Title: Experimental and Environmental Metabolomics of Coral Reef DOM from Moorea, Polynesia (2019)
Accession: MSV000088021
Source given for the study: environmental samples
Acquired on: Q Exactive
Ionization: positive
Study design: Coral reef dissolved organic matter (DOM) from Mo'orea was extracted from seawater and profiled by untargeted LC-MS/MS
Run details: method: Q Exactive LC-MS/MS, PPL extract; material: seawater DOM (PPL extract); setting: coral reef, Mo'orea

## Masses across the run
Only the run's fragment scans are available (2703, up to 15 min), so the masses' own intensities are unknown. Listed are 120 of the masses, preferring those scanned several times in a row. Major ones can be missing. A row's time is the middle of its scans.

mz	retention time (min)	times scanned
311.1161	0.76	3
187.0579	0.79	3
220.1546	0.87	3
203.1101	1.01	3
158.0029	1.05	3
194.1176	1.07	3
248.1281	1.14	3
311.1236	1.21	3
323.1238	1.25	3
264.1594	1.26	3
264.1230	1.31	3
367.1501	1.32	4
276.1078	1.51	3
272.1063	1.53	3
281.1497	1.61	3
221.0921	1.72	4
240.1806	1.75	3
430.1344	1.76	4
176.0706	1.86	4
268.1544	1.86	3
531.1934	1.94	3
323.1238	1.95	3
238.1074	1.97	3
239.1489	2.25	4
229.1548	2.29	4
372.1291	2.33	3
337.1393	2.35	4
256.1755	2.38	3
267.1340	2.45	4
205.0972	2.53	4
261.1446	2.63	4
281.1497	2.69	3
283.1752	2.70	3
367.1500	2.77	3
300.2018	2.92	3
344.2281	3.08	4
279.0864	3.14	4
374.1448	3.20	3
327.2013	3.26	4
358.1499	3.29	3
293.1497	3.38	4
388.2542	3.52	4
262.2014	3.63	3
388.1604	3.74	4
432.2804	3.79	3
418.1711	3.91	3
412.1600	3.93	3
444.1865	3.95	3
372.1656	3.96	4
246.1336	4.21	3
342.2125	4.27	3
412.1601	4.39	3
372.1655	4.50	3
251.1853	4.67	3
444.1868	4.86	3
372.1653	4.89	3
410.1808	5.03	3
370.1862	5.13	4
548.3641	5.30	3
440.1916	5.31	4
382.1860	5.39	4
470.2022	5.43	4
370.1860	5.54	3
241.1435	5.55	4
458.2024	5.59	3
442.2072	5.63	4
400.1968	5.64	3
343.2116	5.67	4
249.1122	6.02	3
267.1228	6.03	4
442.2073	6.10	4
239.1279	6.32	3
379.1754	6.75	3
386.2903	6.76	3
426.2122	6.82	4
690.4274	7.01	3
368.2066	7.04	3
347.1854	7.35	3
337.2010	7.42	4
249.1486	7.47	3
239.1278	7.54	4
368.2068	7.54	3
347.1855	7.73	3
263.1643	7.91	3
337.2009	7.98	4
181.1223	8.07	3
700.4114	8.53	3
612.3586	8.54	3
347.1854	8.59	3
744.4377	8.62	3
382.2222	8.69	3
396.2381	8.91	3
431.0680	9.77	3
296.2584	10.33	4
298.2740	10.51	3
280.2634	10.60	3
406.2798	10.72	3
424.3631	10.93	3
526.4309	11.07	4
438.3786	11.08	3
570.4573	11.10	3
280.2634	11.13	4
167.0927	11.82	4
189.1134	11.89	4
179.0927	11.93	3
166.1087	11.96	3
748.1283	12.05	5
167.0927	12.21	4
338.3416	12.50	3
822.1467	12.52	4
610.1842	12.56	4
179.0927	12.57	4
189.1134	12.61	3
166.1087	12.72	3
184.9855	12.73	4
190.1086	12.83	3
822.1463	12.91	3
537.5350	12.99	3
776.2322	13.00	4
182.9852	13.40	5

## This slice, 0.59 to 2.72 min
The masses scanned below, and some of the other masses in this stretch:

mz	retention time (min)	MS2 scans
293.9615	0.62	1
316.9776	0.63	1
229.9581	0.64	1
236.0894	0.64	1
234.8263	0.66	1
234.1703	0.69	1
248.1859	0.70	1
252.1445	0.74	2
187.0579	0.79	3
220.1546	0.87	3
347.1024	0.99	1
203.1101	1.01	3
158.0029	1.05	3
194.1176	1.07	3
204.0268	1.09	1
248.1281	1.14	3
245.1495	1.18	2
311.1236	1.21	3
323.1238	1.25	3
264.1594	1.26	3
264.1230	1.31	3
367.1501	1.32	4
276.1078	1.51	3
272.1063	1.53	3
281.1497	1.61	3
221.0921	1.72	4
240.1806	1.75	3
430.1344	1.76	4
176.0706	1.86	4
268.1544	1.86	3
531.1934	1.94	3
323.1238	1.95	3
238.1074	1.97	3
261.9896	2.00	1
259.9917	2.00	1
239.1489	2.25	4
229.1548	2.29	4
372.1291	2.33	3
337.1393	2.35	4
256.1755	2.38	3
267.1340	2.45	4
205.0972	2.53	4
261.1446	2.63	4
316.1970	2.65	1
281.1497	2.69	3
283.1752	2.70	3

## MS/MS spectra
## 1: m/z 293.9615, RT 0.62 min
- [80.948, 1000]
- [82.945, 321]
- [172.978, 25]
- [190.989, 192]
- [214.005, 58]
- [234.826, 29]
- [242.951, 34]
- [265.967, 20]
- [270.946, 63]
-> Likely inorganic or metal-containing ion. Confidence 0.80.

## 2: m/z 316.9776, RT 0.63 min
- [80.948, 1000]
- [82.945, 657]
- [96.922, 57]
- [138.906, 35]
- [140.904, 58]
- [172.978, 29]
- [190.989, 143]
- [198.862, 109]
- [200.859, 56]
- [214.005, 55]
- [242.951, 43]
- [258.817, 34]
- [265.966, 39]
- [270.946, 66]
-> Likely inorganic or metal-containing ion. Confidence 0.80.

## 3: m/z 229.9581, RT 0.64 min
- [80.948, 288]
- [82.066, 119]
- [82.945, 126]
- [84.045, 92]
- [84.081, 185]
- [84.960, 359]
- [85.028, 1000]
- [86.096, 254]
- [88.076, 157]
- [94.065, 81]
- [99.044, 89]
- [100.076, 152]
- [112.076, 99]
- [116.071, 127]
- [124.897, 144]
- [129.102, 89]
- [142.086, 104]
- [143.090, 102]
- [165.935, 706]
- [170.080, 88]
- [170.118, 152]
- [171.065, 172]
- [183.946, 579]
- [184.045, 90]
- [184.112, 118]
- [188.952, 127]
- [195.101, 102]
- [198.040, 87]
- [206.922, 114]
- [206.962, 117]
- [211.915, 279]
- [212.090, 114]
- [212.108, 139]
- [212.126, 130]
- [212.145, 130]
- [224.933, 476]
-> Likely inorganic or metal-containing ion. A better scan would help confirm this. Confidence 0.78.

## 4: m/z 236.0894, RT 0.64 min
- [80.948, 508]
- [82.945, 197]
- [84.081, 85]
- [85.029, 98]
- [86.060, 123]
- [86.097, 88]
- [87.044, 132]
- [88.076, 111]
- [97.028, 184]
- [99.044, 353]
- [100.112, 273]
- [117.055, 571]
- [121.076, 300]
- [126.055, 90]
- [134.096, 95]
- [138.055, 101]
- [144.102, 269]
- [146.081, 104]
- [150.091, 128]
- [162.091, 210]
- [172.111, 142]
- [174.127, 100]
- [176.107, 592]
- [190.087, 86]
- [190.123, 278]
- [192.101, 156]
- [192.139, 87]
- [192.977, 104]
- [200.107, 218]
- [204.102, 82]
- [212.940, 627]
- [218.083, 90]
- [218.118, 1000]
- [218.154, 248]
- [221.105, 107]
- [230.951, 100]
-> Tentative composition C10H15NNaO4+. Another ion of the same compound would help confirm this.

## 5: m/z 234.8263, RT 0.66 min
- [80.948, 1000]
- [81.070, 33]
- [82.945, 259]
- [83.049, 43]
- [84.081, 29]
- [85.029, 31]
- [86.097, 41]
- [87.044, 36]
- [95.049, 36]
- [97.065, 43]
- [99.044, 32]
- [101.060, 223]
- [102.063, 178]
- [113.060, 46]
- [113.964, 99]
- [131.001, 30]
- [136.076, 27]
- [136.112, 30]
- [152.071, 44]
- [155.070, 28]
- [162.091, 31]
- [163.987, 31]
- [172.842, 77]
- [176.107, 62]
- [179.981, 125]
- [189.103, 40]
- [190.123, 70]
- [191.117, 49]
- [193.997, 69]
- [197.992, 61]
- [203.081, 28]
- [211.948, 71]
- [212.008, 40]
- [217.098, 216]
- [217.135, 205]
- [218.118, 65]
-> Likely inorganic or metal-containing ion. A better scan would help confirm this. Confidence 0.78.

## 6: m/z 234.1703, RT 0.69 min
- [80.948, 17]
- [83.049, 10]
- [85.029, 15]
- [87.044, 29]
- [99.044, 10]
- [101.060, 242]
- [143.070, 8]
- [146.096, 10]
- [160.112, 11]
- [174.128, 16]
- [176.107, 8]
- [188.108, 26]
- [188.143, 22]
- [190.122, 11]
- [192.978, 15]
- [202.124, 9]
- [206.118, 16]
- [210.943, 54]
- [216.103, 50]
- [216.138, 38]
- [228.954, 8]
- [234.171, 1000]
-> Tentative composition C11H24NO4+. A better scan would help confirm this. Confidence 0.79.
Fragment ions:
- 234.171 = precursor
- 146.096 = C10H12N+
- 101.060 = C5H9O2+
- 87.044 = C4H7O2+
- 85.029 = C4H5O2+
- 83.049 = C5H7O+

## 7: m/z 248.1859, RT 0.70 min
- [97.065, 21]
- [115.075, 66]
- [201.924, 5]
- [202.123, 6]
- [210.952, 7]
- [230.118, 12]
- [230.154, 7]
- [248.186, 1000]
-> Tentative composition C12H26NO4+. Confidence 0.71.
Fragment ions:
- 248.186 = precursor
- 115.075 = C6H11O2+
- 97.065 = C6H9O+

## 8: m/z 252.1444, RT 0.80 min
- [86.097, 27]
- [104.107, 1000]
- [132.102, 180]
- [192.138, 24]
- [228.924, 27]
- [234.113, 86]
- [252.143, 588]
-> Likely formula C10H22NO6 ([M]+, ion C10H22NO6+). Confidence 0.78.
Fragment ions:
- 252.143 = precursor
- 132.102 = C6H14NO2+
- 104.107 = C5H14NO+
Ranked candidates for C10H22NO6 [M]+:
- C[N+](C)(C)CCOC(=O)C(O)C(O)C(O)CO (in silico), p=0.20
- none of these, p=0.80

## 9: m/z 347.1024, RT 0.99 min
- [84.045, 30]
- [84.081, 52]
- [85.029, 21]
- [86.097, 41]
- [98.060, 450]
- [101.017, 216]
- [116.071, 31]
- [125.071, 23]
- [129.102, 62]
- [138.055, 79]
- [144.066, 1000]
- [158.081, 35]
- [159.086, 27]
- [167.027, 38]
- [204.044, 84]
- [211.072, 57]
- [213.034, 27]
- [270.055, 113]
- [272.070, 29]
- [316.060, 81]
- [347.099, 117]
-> Small ions: 144.066 C6H10NO3+, 138.055 C7H8NO2+, 129.102 C6H13N2O+, 98.060 C5H8NO+, 84.081 C5H10N+. Formula candidates: C20H15N2O4+ 0.41; C12H19N4O6S+ 0.12.

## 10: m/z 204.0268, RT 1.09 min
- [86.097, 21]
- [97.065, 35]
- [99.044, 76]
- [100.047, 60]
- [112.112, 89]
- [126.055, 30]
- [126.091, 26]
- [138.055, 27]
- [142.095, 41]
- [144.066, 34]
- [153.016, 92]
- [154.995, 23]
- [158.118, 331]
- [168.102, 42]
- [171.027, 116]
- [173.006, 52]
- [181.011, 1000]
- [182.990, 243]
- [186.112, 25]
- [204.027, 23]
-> Tentative composition C8H7NNaO4+. Another ion of the same compound would help confirm this. Much of the strong signal is not assigned to this ion.

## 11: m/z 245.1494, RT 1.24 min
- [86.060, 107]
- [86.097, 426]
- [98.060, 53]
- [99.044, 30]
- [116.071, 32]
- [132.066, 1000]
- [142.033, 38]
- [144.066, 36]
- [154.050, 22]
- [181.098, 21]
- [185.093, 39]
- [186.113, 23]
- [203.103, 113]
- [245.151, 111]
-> Tentatively CC(C)CC(N)C(=O)N1CC(O)CC1C(=O)O or a related isomer (C11H20N2O4, [M+H]+). Confidence 0.67. Class: Carboxylic acids and derivatives.
Fragment ions:
- 245.151 = precursor
- 203.103 = C8H15N2O4+ loss of C3H6
- 132.066 = C5H10NO3+
- 98.060 = C5H8NO+
- 86.097 = C5H12N+
- 86.060 = C4H8NO+

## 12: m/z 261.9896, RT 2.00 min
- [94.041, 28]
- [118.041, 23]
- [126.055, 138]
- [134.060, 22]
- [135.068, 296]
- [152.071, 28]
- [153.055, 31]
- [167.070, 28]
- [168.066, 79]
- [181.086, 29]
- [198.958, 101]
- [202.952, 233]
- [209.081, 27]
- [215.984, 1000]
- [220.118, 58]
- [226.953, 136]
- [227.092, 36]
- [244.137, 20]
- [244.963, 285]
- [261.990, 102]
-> Likely inorganic or metal-containing ion. Confidence 0.80.

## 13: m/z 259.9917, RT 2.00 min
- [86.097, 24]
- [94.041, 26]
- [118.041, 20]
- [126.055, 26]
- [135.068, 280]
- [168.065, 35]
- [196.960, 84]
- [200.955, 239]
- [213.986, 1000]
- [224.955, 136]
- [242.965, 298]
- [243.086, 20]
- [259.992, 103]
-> [M+H]+ of C9H10BrNO3, probably 3-Bromo-tyrosine, NC(Cc1ccc(O)c(Br)c1)C(=O)O. Confidence 0.75.
Fragment ions:
- 259.992 = precursor
- 242.965 = C9H8BrO3+ loss of NH3
- 224.955 = C9H6BrO2+ loss of H2O + NH3
- 213.986 = C8H9BrNO+ loss of CH2O2
- 200.955 = C7H6BrO2+ loss of C2H5NO
- 196.960 = C8H6BrO+ loss of CH5NO2
- 135.068 = C8H9NO+•
Ranked candidates for C9H10BrNO3 [M+H]+:
- 3-Bromo-tyrosine, NC(Cc1ccc(O)c(Br)c1)C(=O)O, p=0.75
- none of these, p=0.25

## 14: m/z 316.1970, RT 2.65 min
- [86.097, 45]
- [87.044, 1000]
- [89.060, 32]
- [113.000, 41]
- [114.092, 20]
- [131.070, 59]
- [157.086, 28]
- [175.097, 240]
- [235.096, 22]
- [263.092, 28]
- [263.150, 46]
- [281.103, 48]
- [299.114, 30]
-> Tentative composition C12H30NO8+. Confidence 0.66.
Fragment ions:
- 131.070 = C6H11O3+
- 87.044 = C4H7O2+

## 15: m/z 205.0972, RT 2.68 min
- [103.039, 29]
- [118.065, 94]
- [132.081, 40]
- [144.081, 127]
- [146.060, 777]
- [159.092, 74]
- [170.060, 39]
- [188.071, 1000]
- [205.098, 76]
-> Putatively Tryptophan (C11H12N2O2, [M+H]+): c12ccccc1[nH]cc2CC(N)C(=O)O Ambiguous: O=C(O)CNCc1c[nH]c2ccccc12 fits too.
Fragment ions:
- 205.098 = precursor
- 188.071 = C11H10NO2+ loss of NH3
- 170.060 = C11H8NO+ loss of H2O + NH3
- 159.092 = C10H11N2+ loss of CH2O2
- 146.060 = C9H8NO+ loss of C2H5NO
- 144.081 = C10H10N+ loss of CH3NO2
- 132.081 = C9H10N+ loss of C2H3NO2
- 118.065 = C8H8N+ loss of C3H5NO2

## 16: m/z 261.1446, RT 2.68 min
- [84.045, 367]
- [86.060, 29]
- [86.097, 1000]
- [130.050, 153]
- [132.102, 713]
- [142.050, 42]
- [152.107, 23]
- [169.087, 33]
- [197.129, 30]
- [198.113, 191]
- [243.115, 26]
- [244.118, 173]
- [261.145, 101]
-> Putatively gamma-Glutamylleucine (C11H20N2O5, [M+H]+): OC(=O)C(N)CCC(O)=NC(CC(C)C)C(=O)O Isomers are not excluded.
Fragment ions:
- 261.145 = precursor
- 244.118 = C11H18NO5+ loss of NH3
- 198.113 = C10H16NO3+ loss of CH5NO2
- 169.087 = C9H13O3+ loss of C2H8N2O2
- 152.107 = C9H14NO+
- 142.050 = C6H8NO3+
- 132.102 = C6H14NO2+
- 130.050 = C5H8NO3+
- 86.097 = C5H12N+
- 86.060 = C4H8NO+
- 84.045 = C4H6NO+

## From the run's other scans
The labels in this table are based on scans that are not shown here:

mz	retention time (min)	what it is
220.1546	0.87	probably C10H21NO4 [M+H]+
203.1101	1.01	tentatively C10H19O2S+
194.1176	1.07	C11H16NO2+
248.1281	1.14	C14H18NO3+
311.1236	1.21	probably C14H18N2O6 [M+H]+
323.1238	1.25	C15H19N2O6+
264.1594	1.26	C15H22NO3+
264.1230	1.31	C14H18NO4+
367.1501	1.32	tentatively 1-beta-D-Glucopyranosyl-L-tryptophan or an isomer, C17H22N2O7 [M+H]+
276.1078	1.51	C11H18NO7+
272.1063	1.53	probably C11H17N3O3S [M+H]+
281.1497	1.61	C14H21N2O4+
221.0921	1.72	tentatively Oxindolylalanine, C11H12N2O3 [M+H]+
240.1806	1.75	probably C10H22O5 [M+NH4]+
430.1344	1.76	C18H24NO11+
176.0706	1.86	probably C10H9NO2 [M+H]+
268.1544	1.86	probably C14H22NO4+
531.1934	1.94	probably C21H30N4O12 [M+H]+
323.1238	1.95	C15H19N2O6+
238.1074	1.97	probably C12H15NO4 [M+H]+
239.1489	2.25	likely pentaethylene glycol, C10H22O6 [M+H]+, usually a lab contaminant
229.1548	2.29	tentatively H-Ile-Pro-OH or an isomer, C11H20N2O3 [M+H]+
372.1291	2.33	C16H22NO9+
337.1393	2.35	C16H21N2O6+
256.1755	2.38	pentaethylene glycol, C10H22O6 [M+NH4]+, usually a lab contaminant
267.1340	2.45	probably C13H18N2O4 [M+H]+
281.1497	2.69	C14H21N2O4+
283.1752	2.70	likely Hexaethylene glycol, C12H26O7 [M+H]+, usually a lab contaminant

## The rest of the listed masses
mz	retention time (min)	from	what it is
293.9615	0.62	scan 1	probably an inorganic or metal-containing ion
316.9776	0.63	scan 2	probably an inorganic or metal-containing ion
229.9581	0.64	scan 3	probably an inorganic or metal-containing ion
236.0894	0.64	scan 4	tentatively C10H15NNaO4+
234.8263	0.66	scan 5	probably an inorganic or metal-containing ion
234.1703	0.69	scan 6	tentatively C11H24NO4+
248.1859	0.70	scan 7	tentatively C12H26NO4+
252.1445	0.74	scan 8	probably C10H22NO6 [M]+
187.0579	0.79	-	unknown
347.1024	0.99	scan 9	unknown
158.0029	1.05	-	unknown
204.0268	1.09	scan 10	tentatively C8H7NNaO4+ (the spectrum may be mixed)
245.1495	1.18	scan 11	tentatively CC(C)CC(N)C(=O)N1CC(O)CC1C(=O)O or an isomer, C11H20N2O4 [M+H]+
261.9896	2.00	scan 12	probably an inorganic or metal-containing ion
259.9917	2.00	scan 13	likely 3-Bromo-tyrosine, C9H10BrNO3 [M+H]+
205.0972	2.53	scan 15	putatively Tryptophan or an isomer, C11H12N2O2 [M+H]+
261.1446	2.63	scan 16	putatively gamma-Glutamylleucine or an isomer, C11H20N2O5 [M+H]+
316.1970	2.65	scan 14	tentatively C12H30NO8+